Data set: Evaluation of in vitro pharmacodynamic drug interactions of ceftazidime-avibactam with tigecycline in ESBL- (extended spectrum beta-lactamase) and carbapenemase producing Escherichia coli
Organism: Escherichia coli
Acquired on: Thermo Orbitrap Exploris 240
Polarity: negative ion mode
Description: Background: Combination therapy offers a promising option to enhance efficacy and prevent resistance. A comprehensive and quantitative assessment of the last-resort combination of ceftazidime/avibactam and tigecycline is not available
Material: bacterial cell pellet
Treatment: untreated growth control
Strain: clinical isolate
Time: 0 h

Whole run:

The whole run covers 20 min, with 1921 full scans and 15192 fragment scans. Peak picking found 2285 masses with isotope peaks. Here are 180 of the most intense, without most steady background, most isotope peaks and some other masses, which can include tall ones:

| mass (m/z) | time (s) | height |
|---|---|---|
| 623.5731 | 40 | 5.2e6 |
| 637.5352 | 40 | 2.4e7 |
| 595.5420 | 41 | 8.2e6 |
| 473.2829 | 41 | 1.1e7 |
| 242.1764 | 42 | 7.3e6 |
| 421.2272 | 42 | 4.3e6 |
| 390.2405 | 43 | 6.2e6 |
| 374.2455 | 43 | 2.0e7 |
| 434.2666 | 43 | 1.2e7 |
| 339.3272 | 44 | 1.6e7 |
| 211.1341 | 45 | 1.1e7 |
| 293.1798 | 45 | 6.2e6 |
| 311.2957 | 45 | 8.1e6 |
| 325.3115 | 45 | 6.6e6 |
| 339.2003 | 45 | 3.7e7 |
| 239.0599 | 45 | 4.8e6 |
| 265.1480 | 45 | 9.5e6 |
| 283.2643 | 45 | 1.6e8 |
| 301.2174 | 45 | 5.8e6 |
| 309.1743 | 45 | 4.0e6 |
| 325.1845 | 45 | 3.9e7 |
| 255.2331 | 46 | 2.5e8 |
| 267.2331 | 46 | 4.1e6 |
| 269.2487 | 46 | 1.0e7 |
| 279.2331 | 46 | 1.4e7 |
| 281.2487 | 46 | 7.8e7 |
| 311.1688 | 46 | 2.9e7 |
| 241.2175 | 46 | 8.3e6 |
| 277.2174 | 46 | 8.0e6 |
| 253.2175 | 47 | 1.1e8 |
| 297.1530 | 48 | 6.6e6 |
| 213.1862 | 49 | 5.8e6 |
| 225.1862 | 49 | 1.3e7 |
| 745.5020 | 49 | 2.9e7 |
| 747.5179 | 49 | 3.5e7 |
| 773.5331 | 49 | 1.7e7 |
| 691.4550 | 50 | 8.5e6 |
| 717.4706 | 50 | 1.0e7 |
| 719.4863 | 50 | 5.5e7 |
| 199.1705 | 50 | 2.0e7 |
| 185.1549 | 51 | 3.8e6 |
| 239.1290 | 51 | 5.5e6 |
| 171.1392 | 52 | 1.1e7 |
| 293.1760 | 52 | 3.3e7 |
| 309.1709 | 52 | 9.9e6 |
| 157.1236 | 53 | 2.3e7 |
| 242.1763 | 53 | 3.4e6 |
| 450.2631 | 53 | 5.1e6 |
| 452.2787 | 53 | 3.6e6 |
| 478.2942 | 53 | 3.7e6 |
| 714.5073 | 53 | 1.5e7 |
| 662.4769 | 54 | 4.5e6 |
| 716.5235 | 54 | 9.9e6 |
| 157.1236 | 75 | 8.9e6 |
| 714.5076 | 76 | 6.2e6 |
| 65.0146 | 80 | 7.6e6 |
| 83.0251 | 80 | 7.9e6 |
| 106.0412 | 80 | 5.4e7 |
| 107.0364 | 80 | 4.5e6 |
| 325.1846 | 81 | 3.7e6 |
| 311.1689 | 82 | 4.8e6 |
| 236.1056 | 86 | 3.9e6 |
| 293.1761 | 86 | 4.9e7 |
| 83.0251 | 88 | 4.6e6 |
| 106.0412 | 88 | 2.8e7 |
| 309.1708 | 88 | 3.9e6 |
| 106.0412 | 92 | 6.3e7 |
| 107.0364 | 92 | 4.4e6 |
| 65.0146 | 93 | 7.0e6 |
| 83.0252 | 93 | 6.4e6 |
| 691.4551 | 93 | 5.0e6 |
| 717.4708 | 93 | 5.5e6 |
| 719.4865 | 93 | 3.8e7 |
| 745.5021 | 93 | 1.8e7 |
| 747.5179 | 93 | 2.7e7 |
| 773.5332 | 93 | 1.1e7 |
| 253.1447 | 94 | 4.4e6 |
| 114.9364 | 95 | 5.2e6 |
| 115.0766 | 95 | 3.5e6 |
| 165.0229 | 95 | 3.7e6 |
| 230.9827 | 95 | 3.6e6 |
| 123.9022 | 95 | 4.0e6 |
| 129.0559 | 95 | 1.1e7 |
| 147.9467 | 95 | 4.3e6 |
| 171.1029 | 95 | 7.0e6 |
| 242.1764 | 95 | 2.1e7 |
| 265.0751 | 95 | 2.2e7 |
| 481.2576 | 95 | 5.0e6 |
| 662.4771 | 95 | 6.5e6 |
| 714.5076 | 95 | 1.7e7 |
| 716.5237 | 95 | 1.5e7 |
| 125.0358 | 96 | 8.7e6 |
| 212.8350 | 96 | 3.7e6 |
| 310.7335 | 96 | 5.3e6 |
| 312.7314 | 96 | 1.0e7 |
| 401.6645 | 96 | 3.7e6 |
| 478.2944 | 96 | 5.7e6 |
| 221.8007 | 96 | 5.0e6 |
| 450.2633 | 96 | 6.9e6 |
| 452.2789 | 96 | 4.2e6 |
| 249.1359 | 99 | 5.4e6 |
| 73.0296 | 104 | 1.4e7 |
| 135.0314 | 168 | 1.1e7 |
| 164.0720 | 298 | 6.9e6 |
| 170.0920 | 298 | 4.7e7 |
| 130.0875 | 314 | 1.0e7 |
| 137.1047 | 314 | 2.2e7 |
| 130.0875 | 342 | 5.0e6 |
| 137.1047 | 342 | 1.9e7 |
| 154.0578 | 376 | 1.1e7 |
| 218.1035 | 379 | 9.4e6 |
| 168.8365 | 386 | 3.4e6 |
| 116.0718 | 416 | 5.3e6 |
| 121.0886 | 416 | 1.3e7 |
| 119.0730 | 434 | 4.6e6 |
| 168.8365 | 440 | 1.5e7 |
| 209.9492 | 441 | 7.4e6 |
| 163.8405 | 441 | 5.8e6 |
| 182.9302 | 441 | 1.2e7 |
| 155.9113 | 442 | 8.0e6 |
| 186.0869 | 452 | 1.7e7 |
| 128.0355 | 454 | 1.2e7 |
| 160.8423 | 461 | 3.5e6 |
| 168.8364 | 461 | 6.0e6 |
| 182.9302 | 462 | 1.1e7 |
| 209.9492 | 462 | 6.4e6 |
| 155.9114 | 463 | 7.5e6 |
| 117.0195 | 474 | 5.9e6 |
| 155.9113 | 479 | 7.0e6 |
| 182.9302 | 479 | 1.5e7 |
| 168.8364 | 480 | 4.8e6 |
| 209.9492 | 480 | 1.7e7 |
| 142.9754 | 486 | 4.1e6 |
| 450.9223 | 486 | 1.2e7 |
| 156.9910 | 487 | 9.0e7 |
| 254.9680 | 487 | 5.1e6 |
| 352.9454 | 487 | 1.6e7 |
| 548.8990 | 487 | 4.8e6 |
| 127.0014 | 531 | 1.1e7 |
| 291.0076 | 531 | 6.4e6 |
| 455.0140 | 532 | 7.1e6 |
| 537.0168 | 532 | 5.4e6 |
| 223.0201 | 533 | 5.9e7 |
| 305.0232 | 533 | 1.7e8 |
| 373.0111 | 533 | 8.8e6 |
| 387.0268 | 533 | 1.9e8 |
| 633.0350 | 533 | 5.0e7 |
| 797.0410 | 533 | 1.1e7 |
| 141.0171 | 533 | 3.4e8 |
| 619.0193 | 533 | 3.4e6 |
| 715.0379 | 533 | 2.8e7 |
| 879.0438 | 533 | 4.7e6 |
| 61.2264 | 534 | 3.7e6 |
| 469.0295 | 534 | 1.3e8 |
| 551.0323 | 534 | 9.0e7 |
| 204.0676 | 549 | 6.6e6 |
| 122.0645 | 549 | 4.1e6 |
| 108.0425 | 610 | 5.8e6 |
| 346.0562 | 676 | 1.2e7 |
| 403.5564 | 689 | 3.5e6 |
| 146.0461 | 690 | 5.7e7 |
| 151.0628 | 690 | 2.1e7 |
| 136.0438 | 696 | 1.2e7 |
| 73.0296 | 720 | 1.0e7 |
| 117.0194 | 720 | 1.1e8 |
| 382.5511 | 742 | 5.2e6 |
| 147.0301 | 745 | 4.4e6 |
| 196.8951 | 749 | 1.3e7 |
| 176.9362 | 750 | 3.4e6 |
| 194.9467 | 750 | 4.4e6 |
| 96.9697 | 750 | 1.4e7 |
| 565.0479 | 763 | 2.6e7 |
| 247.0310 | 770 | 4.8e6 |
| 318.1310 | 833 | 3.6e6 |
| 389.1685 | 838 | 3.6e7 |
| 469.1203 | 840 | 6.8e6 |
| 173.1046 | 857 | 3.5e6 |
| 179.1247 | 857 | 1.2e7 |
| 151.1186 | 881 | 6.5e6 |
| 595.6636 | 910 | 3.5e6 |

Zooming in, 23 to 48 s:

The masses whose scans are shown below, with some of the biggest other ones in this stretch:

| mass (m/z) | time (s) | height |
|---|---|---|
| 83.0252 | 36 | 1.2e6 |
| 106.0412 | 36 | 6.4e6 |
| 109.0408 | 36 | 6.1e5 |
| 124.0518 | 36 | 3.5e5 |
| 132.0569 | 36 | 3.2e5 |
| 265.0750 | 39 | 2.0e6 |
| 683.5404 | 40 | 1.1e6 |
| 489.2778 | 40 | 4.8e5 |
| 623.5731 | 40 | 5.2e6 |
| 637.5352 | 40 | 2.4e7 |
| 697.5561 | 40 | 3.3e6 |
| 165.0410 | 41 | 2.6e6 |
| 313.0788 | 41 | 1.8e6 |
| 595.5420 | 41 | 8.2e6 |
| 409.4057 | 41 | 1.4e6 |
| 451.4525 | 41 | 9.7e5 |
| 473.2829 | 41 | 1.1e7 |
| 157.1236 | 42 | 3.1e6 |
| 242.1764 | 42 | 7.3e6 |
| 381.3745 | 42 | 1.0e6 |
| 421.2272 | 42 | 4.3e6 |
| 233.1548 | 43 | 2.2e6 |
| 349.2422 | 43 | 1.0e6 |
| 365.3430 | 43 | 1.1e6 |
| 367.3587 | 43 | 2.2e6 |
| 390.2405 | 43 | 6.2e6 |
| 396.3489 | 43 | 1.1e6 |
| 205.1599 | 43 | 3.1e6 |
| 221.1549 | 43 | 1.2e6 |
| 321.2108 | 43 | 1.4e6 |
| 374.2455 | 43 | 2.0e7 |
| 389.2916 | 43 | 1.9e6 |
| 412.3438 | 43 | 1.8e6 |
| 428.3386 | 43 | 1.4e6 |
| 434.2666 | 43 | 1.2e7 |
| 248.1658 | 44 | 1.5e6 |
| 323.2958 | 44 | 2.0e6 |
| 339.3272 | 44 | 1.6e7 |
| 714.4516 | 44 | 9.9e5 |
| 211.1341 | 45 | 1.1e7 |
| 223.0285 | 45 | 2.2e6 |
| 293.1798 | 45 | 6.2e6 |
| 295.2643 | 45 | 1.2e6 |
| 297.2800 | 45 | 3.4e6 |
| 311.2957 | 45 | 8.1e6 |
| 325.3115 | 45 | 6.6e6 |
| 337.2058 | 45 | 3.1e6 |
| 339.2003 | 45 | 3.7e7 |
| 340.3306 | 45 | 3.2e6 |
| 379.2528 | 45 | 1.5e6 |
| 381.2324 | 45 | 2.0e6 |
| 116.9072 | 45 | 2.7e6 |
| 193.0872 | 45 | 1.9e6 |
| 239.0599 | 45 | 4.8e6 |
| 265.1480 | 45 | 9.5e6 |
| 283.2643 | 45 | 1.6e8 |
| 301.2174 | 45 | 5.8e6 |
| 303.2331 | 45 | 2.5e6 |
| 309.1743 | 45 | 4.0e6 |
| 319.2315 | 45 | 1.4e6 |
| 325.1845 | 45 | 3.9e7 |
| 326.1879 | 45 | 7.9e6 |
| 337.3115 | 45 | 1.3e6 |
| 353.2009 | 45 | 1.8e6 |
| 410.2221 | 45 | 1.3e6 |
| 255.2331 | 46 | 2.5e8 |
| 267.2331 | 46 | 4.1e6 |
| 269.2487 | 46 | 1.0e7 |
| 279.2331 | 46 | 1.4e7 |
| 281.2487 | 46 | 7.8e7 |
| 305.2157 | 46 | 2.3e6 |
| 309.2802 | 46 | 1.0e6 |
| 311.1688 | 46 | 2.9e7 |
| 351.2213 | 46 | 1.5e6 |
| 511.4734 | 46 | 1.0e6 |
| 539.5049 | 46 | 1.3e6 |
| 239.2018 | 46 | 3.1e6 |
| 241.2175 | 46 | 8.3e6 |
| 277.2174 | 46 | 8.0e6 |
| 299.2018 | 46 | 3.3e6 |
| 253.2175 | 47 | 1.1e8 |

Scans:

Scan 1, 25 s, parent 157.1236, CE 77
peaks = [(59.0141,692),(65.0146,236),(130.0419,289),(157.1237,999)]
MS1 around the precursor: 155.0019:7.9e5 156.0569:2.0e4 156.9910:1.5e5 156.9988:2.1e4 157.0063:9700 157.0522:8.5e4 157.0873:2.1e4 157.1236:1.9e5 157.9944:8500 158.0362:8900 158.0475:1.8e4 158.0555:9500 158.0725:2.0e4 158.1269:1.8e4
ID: Ion C9H17O2-, likely [M-H]- of C9H18O2; structure open. Estimated probability 0.99.
Candidates for C9H18O2 [M-H]-, with the chance of each: 3,5,5-trimethyl-hexanoic acid, CC(CC(=O)O)CC(C)(C)C (0.10); none of these (0.90)

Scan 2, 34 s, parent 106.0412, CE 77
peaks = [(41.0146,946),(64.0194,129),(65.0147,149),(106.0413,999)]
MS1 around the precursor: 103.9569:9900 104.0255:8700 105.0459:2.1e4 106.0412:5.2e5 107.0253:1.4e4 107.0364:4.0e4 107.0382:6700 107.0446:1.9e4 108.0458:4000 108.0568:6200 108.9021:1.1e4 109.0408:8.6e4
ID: Ion C5H4N3-, likely [M-H]- of C5H5N3; structure open. Estimated probability 0.90.
Candidates for C5H5N3 [M-H]-, with the chance of each: 5-ethynyl-1H-imidazol-2-amine, C#Cc1cnc(N)[nH]1 (0.11); CC(CC#N)=NC#N (in silico) (0.04); none of these (0.85)

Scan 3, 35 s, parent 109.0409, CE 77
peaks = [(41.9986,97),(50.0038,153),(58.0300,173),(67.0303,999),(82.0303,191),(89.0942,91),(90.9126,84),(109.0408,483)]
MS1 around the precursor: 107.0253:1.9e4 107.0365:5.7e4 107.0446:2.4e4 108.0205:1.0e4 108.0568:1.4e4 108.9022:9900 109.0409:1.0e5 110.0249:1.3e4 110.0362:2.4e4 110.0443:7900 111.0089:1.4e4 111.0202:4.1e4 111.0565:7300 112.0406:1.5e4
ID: Ion C5H5N2O-, likely [M-H]- of C5H6N2O; structure open. Estimated probability 0.99.
Candidates for C5H6N2O [M-H]-, with the chance of each: N-[(Z)-2-cyanoethenyl]acetamide, CC(=O)NC=CC#N (0.36); N-(1-cyanoethenyl)acetamide, C=C(C#N)NC(C)=O (0.12); 1-Acetylimidazole, CC(=O)n1ccnc1 (0.04); none of these (0.48)

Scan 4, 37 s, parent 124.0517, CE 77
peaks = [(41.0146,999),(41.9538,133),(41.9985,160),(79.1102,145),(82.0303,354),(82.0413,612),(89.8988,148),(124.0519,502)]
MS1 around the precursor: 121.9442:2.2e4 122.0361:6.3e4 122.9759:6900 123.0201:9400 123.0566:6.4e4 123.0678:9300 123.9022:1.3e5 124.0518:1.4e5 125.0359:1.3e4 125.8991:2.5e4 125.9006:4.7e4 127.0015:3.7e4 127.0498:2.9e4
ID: Ion formula C5H6N3O-; adduct and structure open. Estimated probability 1.00.

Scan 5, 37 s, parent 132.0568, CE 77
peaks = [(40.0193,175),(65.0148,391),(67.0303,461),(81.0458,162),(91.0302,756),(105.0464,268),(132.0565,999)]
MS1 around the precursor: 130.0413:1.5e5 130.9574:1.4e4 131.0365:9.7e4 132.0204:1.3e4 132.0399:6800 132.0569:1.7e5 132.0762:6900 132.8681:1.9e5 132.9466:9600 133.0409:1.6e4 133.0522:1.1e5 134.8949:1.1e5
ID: Ion C7H6N3-, likely [M-H]- of C7H7N3; structure open. Estimated probability 0.98.
Candidates for C7H7N3 [M-H]-, with the chance of each: imidazo[1,2-a]pyridin-5-amine, Nc1cccc2nccn12 (0.09); 1-(1H-pyrrol-2-yl)imidazole, c1c[nH]c(-n2ccnc2)c1 (0.08); 1-(1H-pyrrol-3-yl)imidazole, c1cn(-c2cc[nH]c2)cn1 (0.03); none of these (0.80)

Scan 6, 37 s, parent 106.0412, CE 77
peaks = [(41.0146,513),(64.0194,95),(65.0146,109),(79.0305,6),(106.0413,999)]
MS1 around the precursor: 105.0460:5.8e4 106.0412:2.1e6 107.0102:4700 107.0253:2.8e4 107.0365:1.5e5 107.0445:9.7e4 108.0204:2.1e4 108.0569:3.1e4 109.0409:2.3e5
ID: Ion C5H4N3-, likely [M-H]- of C5H5N3; structure open. Estimated probability 0.90.
Candidates for C5H5N3 [M-H]-, with the chance of each: 5-ethynyl-1H-imidazol-2-amine, C#Cc1cnc(N)[nH]1 (0.11); CC(CC#N)=NC#N (in silico) (0.04); none of these (0.85)

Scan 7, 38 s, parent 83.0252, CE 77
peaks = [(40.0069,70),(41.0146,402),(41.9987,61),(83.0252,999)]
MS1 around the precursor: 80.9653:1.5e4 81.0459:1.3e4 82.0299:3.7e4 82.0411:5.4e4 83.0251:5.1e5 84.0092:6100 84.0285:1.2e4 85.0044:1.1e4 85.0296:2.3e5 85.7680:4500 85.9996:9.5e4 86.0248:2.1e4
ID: Ion C3H3N2O-, likely [M-H]- of C3H4N2O; structure open. Estimated probability 0.98.
Candidates for C3H4N2O [M-H]-, with the chance of each: N-cyanoacetamide, CC(=O)NC#N (0.20); none of these (0.80)

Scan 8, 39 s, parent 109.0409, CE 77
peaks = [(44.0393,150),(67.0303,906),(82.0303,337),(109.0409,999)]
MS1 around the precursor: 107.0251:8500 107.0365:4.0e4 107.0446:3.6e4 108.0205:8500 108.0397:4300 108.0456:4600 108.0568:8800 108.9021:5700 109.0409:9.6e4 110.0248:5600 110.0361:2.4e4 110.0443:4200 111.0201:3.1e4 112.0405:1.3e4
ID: Ion C5H5N2O-, likely [M-H]- of C5H6N2O; structure open. Estimated probability 0.95.
Candidates for C5H6N2O [M-H]-, with the chance of each: N-(1-cyanoethenyl)acetamide, C=C(C#N)NC(C)=O (0.13); 1-Acetylimidazole, CC(=O)n1ccnc1 (0.06); none of these (0.81)

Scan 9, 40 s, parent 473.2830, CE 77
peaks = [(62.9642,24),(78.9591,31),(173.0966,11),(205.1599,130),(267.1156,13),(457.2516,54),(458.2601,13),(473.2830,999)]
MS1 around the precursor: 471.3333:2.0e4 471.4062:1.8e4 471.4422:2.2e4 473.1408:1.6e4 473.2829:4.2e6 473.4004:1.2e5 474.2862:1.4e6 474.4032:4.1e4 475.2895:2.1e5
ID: Ion C28H42O4P-, likely [M-H]- of C28H43O4P; structure open. Estimated probability 0.96. Likely class: Organic phosphoric acids and derivatives.
Candidates for C28H43O4P [M-H]-, with the chance of each: bis(2,4-ditert-butylphenyl) hydrogen phosphate, CC(C)(C)c1ccc(OP(=O)(O)Oc2ccc(C(C)(C)C)cc2C(C)(C)C)c(C(C)(C)C)c1 (0.46); bis(3,5-ditert-butyl-4-hydroxyphenyl)phosphinic acid, CC(C)(C)c1cc(P(=O)(O)c2cc(C(C)(C)C)c(O)c(C(C)(C)C)c2)cc(C(C)(C)C)c1O (0.09); CC(C)(C)CC(C)(C)c1ccc(OP(=O)(O)Oc2ccc(C(C)(C)CC(C)(C)C)cc2)cc1 (0.06); bis(3,5-ditert-butylphenyl) hydrogen phosphate, CC(C)(C)c1cc(OP(=O)(O)Oc2cc(C(C)(C)C)cc(C(C)(C)C)c2)cc(C(C)(C)C)c1 (0.03); none of these (0.36)

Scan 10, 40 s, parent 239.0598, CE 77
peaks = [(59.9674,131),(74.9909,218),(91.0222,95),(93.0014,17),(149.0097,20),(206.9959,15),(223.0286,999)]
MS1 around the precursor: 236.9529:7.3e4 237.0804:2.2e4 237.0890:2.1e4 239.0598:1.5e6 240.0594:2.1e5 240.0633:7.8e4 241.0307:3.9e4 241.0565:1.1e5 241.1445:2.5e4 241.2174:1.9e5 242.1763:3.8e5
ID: C8H15O6S- fits the precursor's mass; [M-H]- of C8H16O6S. Structure not assigned.

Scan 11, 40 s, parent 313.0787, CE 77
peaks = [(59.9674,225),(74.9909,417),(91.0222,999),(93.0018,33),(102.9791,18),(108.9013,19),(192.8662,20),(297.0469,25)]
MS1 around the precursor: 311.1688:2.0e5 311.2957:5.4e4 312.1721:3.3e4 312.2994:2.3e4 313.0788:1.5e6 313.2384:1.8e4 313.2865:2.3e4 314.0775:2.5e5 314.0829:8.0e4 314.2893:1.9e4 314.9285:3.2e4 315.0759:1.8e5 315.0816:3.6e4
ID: Best formula C11H22O6S2 as [M-H]-; not identified further.

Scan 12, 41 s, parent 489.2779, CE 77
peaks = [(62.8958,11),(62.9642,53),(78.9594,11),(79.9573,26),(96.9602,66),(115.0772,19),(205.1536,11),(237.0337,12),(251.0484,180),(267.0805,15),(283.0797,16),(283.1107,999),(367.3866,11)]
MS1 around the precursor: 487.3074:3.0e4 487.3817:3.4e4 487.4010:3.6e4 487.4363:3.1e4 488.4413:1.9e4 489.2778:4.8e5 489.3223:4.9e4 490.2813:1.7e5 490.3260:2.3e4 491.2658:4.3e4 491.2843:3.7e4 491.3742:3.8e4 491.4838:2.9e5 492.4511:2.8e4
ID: Ion C28H42O5P-, likely [M-H]- of C28H43O5P; structure open. Estimated probability 0.85. Likely class: Organic phosphoric acids and derivatives.

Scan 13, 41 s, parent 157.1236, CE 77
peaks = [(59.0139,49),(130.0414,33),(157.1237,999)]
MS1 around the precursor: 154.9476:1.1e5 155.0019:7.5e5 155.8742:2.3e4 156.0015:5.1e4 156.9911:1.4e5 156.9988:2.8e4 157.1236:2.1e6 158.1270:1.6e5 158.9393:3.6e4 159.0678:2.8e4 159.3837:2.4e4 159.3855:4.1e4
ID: Ion C9H17O2-, likely [M-H]- of C9H18O2; structure open. Estimated probability 0.98.
Candidates for C9H18O2 [M-H]-, with the chance of each: 3,5,5-trimethyl-hexanoic acid, CC(CC(=O)O)CC(C)(C)C (0.10); none of these (0.90)

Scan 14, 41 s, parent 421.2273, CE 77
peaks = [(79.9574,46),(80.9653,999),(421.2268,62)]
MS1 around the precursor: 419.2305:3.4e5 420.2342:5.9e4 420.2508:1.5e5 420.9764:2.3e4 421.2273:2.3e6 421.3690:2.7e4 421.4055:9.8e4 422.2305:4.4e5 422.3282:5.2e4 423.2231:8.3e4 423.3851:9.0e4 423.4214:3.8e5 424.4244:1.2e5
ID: Ion C20H37O7S-, likely [M-H]- of C20H38O7S; structure open. Estimated probability 0.99. Likely class: Fatty Acyls.

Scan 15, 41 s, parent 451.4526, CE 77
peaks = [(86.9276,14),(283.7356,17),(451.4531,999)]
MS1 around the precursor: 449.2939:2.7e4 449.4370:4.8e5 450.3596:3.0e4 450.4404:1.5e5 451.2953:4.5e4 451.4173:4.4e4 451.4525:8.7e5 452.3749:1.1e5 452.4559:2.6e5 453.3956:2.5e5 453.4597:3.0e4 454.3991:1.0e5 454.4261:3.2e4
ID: Ion formula C30H59O2-; adduct and structure open. This scan alone may not settle the call.

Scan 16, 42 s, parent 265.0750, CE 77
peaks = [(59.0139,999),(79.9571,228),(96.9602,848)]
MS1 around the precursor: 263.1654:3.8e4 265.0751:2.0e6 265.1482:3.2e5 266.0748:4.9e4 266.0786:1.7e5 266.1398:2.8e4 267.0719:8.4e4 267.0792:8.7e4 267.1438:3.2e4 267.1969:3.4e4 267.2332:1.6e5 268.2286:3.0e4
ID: Best ion formula, uncertain: C10H17O6S-. This scan alone may not settle the call. Estimated probability 0.83.

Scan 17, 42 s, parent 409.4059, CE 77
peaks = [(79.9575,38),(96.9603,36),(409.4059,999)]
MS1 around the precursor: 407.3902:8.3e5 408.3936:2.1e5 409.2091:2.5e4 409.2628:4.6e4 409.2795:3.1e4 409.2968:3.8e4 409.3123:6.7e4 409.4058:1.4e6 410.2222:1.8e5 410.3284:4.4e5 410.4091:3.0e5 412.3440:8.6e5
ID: Best ion formula, uncertain: C27H53O2-.

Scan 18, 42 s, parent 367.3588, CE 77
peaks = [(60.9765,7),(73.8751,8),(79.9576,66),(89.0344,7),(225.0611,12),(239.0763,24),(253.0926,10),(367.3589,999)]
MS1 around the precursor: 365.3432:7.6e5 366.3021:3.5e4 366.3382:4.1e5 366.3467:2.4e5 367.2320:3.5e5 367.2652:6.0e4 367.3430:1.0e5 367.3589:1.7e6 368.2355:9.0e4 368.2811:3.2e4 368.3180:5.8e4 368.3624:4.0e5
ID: Best ion formula, uncertain: C24H47O2-.

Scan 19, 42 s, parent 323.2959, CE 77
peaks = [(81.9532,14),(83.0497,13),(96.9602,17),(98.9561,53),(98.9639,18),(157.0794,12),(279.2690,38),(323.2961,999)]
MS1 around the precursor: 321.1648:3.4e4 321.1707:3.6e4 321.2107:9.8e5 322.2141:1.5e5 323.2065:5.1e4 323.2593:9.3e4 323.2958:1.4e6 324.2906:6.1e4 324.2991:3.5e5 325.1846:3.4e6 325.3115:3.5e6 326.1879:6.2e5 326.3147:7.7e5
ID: Ion C21H39O2-, likely [M-H]- of C21H40O2; structure open.

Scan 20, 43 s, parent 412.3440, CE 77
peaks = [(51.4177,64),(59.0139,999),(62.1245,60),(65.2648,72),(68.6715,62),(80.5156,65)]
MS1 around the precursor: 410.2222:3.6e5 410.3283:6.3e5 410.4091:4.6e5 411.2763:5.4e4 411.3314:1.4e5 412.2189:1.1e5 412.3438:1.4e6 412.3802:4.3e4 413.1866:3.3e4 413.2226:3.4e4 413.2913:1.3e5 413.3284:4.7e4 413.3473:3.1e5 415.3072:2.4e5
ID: Best ion formula, uncertain: C24H46NO4-. This scan alone may not settle the call. Estimated probability 0.82.

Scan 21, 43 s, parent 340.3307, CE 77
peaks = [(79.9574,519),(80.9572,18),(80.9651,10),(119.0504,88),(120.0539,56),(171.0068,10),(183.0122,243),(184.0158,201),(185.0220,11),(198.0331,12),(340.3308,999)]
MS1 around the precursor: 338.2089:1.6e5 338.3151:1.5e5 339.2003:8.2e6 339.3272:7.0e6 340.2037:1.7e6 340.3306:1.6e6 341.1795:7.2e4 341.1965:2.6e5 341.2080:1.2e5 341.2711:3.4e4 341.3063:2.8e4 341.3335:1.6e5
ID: Best ion formula, uncertain: C22H43O2-. The selected precursor is its M+1 isotope peak. The spectrum may be mixed.

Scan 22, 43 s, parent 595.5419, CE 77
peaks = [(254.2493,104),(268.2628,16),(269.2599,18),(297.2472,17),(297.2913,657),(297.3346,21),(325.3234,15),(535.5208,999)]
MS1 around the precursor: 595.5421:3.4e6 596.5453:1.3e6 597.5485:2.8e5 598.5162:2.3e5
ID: Ion formula C36H71N2O4-; adduct and structure open. Estimated probability 1.00. Likely class: Fatty Acyls.

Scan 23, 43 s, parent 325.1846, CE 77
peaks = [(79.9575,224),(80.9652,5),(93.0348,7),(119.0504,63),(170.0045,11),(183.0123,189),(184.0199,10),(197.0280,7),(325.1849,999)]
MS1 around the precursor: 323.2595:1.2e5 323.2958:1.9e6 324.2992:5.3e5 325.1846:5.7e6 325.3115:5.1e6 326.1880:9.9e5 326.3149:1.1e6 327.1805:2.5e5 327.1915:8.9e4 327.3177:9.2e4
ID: Ion C18H29O3S-, likely [M-H]- of C18H30O3S; structure open. Estimated probability 0.99. Likely class: Benzene and substituted derivatives.
Candidates for C18H30O3S [M-H]-, with the chance of each: 4-dodecan-3-ylbenzenesulfonic acid, CCCCCCCCCC(CC)c1ccc(S(=O)(=O)O)cc1 (0.14); 2-dodecan-3-ylbenzenesulfonic acid, CCCCCCCCCC(CC)c1ccccc1S(=O)(=O)O (0.05); 4-dodecan-2-ylbenzenesulfonic acid, CCCCCCCCCCC(C)c1ccc(S(=O)(=O)O)cc1 (0.05); none of these (0.76)

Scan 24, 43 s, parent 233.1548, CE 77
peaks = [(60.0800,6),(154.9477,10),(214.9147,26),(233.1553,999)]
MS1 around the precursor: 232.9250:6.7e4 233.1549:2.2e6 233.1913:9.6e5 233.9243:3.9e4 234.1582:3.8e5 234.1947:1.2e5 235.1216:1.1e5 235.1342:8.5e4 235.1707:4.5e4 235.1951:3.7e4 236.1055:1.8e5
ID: Best ion formula, uncertain: C15H21O2-.

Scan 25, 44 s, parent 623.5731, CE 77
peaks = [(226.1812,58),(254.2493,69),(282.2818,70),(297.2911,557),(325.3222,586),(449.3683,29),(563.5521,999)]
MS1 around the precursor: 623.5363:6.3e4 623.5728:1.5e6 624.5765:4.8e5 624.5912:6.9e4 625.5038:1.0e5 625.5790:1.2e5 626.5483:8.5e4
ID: Ion formula C38H75N2O4-; adduct and structure open. Estimated probability 0.99.

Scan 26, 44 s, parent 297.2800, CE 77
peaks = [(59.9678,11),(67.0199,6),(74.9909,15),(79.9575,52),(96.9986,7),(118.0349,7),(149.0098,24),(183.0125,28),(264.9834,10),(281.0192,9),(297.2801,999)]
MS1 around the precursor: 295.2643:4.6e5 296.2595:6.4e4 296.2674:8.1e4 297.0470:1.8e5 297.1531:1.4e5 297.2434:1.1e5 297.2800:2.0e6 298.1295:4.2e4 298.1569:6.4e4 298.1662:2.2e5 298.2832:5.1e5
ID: Ion formula C19H37O2-; adduct and structure open.

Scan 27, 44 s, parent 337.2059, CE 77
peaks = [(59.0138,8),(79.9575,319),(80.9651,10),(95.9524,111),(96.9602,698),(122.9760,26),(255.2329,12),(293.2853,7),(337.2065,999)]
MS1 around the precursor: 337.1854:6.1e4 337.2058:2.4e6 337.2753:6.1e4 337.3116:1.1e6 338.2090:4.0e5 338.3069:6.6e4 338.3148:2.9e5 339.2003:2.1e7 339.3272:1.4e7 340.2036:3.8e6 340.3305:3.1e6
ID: [M-H]- of C16H34O5S; probably 2-tetradecoxyethyl hydrogen sulfate, CCCCCCCCCCCCCCOCCOS(=O)(=O)O or a near isomer. Estimated probability 0.79. Likely class: Organic sulfuric acids and derivatives.

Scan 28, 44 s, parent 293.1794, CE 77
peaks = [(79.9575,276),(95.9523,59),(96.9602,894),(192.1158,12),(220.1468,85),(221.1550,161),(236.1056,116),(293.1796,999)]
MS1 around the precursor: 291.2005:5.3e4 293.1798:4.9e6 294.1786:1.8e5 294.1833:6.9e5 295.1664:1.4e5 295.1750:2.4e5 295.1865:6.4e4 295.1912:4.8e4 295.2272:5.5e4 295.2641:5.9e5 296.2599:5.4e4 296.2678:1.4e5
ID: [M-H]- of C14H30O4S; a weak lead is Myristyl sulfate, CCCCCCCCCCCCCCOS(=O)(=O)O or something close to it. Estimated probability 0.51. Likely class: Organic sulfuric acids and derivatives.

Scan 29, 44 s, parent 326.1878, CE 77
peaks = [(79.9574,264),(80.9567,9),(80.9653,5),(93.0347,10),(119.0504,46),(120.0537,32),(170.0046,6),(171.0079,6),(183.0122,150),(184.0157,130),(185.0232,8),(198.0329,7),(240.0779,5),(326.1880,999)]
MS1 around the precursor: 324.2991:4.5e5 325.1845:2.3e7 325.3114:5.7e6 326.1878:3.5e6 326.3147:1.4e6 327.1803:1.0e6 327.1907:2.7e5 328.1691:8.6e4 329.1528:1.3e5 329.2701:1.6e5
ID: Ion C18H29O3S-, likely [M-H]- of C18H30O3S; structure open. Estimated probability 0.92. Likely class: Benzene and substituted derivatives. The selected precursor is its M+1 isotope peak.

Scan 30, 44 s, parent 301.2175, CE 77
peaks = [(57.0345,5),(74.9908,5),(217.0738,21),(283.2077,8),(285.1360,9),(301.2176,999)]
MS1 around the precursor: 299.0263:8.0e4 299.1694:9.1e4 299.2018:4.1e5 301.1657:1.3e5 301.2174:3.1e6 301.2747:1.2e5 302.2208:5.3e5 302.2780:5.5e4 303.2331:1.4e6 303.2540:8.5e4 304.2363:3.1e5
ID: Ion C20H29O2-, likely [M-H]- of C20H30O2; structure open.

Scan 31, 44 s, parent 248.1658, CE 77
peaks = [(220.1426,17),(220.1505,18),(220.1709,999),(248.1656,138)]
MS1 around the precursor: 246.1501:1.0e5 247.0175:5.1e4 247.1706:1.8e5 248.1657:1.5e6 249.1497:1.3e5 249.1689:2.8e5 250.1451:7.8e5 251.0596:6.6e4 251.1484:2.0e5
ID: Best ion formula, uncertain: C15H22NO2-. Estimated probability 0.82.

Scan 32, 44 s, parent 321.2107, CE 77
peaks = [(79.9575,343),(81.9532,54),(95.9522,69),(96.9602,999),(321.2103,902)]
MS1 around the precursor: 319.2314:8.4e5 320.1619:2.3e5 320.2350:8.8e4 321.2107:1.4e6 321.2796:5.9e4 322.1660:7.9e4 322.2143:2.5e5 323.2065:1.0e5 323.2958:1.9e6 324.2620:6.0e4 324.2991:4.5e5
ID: Ion C16H33O4S-, likely [M-H]- of C16H34O4S; structure open. Estimated probability 0.98. Likely class: Organic sulfuric acids and derivatives.
Candidates for C16H34O4S [M-H]-, with the chance of each: Hexadecyl sulfate, CCCCCCCCCCCCCCCCOS(=O)(=O)O (0.05); 2-hexyldecyl hydrogen sulfate, CCCCCCCCC(CCCCCC)COS(=O)(=O)O (0.05); none of these (0.90)

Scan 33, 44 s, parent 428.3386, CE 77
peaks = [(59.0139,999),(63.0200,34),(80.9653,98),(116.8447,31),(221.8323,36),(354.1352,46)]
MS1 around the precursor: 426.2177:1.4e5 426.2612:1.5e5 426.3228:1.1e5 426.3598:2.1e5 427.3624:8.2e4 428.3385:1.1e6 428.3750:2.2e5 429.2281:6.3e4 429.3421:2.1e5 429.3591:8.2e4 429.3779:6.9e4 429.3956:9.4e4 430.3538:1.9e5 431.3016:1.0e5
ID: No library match. Formula candidates: C24H46NO5- 0.53. Top candidate: [M-H]- of C24H47NO5.

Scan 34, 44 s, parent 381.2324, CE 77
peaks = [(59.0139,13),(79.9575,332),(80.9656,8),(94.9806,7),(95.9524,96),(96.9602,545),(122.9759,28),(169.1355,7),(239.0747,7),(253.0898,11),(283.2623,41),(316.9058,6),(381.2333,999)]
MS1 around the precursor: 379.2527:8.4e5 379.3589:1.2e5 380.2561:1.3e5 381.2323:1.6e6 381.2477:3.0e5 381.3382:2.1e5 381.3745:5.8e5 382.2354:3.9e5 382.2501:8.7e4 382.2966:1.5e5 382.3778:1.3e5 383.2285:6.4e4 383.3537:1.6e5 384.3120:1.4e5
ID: Appears at about the same time as scan 32, and together they fit one molecule, C16H34O4S, as [M-H]- there and [M+CH3COO]- here. Without that clue: [M-H]- of C18H38O6S; a weak lead is 2-(2-tetradecoxyethoxy)ethyl hydrogen sulfate, CCCCCCCCCCCCCCOCCOCCOS(=O)(=O)O or something close to it. Estimated probability 0.57. Likely class: Organic sulfuric acids and derivatives.

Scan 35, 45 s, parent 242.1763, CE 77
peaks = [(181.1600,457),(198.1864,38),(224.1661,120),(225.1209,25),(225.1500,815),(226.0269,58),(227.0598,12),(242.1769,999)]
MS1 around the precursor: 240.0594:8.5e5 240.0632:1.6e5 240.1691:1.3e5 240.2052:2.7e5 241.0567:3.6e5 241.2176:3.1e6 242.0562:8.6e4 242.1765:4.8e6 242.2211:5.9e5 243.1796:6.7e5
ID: Ion C13H24NO3-, likely [M-H]- of C13H25NO3; structure open. Estimated probability 1.00. Likely class: Fatty Acyls.
Candidates for C13H25NO3 [M-H]-, with the chance of each: 13-amino-13-oxotridecanoic acid, NC(=O)CCCCCCCCCCCC(=O)O (in silico) (0.17); none of these (0.83)

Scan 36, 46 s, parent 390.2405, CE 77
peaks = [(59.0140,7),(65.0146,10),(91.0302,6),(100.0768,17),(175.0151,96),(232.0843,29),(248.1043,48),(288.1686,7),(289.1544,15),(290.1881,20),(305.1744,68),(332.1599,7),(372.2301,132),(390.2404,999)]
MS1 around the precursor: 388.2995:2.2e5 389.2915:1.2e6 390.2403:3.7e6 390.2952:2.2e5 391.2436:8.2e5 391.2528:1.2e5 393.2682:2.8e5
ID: Ion C21H32N3O4-, likely [M-H]- of C21H33N3O4; structure open. Estimated probability 0.91.
Candidates for C21H33N3O4 [M-H]-, with the chance of each: CC(C)(C)C(=O)Nc1cc(NC(=O)C(C)(C)C)c(O)c(NC(=O)C(C)(C)C)c1 (in silico) (0.14); CC(C)(C)NC(=O)c1cc(NC(=O)C(C)(C)C)c(O)c(NC(=O)C(C)(C)C)c1 (0.06); CC(C)(C)NC(=O)c1cc(NC(=O)C(C)(C)C)cc(NC(=O)C(C)(C)C)c1O (0.03); none of these (0.77)

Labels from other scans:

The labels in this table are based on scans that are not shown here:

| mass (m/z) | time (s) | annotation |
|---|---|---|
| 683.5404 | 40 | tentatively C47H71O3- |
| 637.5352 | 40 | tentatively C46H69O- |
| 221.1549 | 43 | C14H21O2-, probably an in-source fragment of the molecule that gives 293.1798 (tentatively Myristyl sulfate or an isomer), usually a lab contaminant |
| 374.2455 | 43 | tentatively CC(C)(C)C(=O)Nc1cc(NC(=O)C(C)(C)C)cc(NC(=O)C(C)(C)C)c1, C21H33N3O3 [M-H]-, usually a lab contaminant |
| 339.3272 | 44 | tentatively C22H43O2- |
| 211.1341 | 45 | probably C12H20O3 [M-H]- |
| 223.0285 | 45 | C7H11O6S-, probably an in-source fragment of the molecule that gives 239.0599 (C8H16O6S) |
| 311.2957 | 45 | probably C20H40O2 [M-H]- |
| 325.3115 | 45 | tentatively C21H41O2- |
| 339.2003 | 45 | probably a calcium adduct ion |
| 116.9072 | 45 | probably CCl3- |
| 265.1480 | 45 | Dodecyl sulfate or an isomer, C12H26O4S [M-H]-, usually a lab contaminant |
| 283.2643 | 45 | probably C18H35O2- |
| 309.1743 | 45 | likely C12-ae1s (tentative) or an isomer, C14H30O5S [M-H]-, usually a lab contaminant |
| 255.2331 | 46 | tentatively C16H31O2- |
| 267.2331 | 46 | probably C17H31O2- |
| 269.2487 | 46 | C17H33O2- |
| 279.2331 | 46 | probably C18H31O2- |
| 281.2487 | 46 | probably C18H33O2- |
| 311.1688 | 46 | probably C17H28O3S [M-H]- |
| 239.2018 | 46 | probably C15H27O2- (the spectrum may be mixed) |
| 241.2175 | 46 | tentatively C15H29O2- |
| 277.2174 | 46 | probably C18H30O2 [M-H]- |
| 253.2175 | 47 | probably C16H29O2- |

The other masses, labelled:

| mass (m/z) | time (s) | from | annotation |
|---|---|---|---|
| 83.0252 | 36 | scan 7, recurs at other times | probably C3H4N2O [M-H]- (perhaps background, or a peak's tail) |
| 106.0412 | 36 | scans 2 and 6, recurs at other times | probably C5H5N3 [M-H]- (perhaps background, or a peak's tail) |
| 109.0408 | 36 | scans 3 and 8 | probably C5H6N2O [M-H]- |
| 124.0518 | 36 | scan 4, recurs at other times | C5H6N3O- (perhaps background, or a peak's tail) |
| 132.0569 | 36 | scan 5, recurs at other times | probably C7H7N3 [M-H]- (perhaps background, or a peak's tail) |
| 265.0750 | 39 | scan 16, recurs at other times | tentatively C10H17O6S- (perhaps background, or a peak's tail) |
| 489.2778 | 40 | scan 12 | probably C28H43O5P [M-H]- |
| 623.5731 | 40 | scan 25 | C38H75N2O4- |
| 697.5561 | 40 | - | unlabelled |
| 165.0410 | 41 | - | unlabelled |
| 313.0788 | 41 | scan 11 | probably C11H22O6S2 [M-H]- |
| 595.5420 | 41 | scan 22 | C36H71N2O4- |
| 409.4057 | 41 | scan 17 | tentatively C27H53O2- |
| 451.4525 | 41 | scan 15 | probably C30H59O2- |
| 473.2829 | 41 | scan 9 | probably C28H43O4P [M-H]- |
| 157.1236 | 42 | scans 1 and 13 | probably C9H18O2 [M-H]- |
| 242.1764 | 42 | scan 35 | probably C13H25NO3 [M-H]- |
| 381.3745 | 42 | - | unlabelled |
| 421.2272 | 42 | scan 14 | probably C20H38O7S [M-H]- |
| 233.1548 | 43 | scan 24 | tentatively C15H21O2- |
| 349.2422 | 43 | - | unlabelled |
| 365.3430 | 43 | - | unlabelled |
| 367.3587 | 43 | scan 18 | tentatively C24H47O2- |
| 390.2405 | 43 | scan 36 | probably C21H33N3O4 [M-H]- |
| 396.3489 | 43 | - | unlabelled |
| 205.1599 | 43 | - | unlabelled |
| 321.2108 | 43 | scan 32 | probably C16H34O4S [M-H]- |
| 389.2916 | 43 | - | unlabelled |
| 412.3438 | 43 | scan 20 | tentatively C24H46NO4- |
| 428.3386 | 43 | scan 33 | unlabelled |
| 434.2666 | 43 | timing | probably [M+CH3COO]- of the molecule that gives 374.2455 (C21H33N3O3), usually a lab contaminant |
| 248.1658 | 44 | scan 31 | tentatively C15H22NO2- |
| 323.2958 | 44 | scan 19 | probably C21H40O2 [M-H]- |
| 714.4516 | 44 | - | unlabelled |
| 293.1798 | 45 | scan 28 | tentatively Myristyl sulfate or an isomer, C14H30O4S [M-H]-, usually a lab contaminant |
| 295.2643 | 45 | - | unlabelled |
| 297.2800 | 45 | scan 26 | probably C19H37O2- |
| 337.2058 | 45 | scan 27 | likely 2-tetradecoxyethyl hydrogen sulfate or an isomer, C16H34O5S [M-H]-, usually a lab contaminant |
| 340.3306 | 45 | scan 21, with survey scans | probably an isotope peak of 339.3272 |
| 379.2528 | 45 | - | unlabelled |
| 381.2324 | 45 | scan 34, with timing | tentatively 2-(2-tetradecoxyethoxy)ethyl hydrogen sulfate or an isomer, C18H38O6S [M-H]-, usually a lab contaminant, though it may just be [M+CH3COO]- of the molecule that gives 321.2108 (C16H34O4S) |
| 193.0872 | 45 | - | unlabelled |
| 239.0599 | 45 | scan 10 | probably C8H16O6S [M-H]- |
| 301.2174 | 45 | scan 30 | probably C20H30O2 [M-H]- |
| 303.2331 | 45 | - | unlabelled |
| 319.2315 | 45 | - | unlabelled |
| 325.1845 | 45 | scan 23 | probably C18H30O3S [M-H]- |
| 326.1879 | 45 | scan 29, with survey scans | probably an isotope peak of 325.1845 |
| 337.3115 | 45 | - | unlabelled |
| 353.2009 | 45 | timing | probably [M+CH3COO]- of the molecule that gives 293.1798 (tentatively Myristyl sulfate or an isomer), usually a lab contaminant |
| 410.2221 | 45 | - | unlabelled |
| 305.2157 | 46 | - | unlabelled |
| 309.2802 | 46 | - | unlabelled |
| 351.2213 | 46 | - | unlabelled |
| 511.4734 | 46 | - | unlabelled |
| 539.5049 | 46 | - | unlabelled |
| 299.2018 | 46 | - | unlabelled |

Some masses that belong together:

- At 43 s, 2 masses probably come from one molecule, tentatively CC(C)(C)C(=O)Nc1cc(NC(=O)C(C)(C)C)cc(NC(=O)C(C)(C)C)c1 (C21H33N3O3), usually a lab contaminant: 374.2455 [M-H]- and 434.2666 [M+CH3COO]-.
- At 45 s, 3 masses probably come from one molecule, tentatively Myristyl sulfate or an isomer (C14H30O4S), usually a lab contaminant: 293.1798 [M-H]-, 353.2009 [M+CH3COO]- and 221.1549 fragment.
- At 45 s, 2 masses probably come from one molecule, C8H16O6S: 239.0599 [M-H]- and 223.0285 fragment.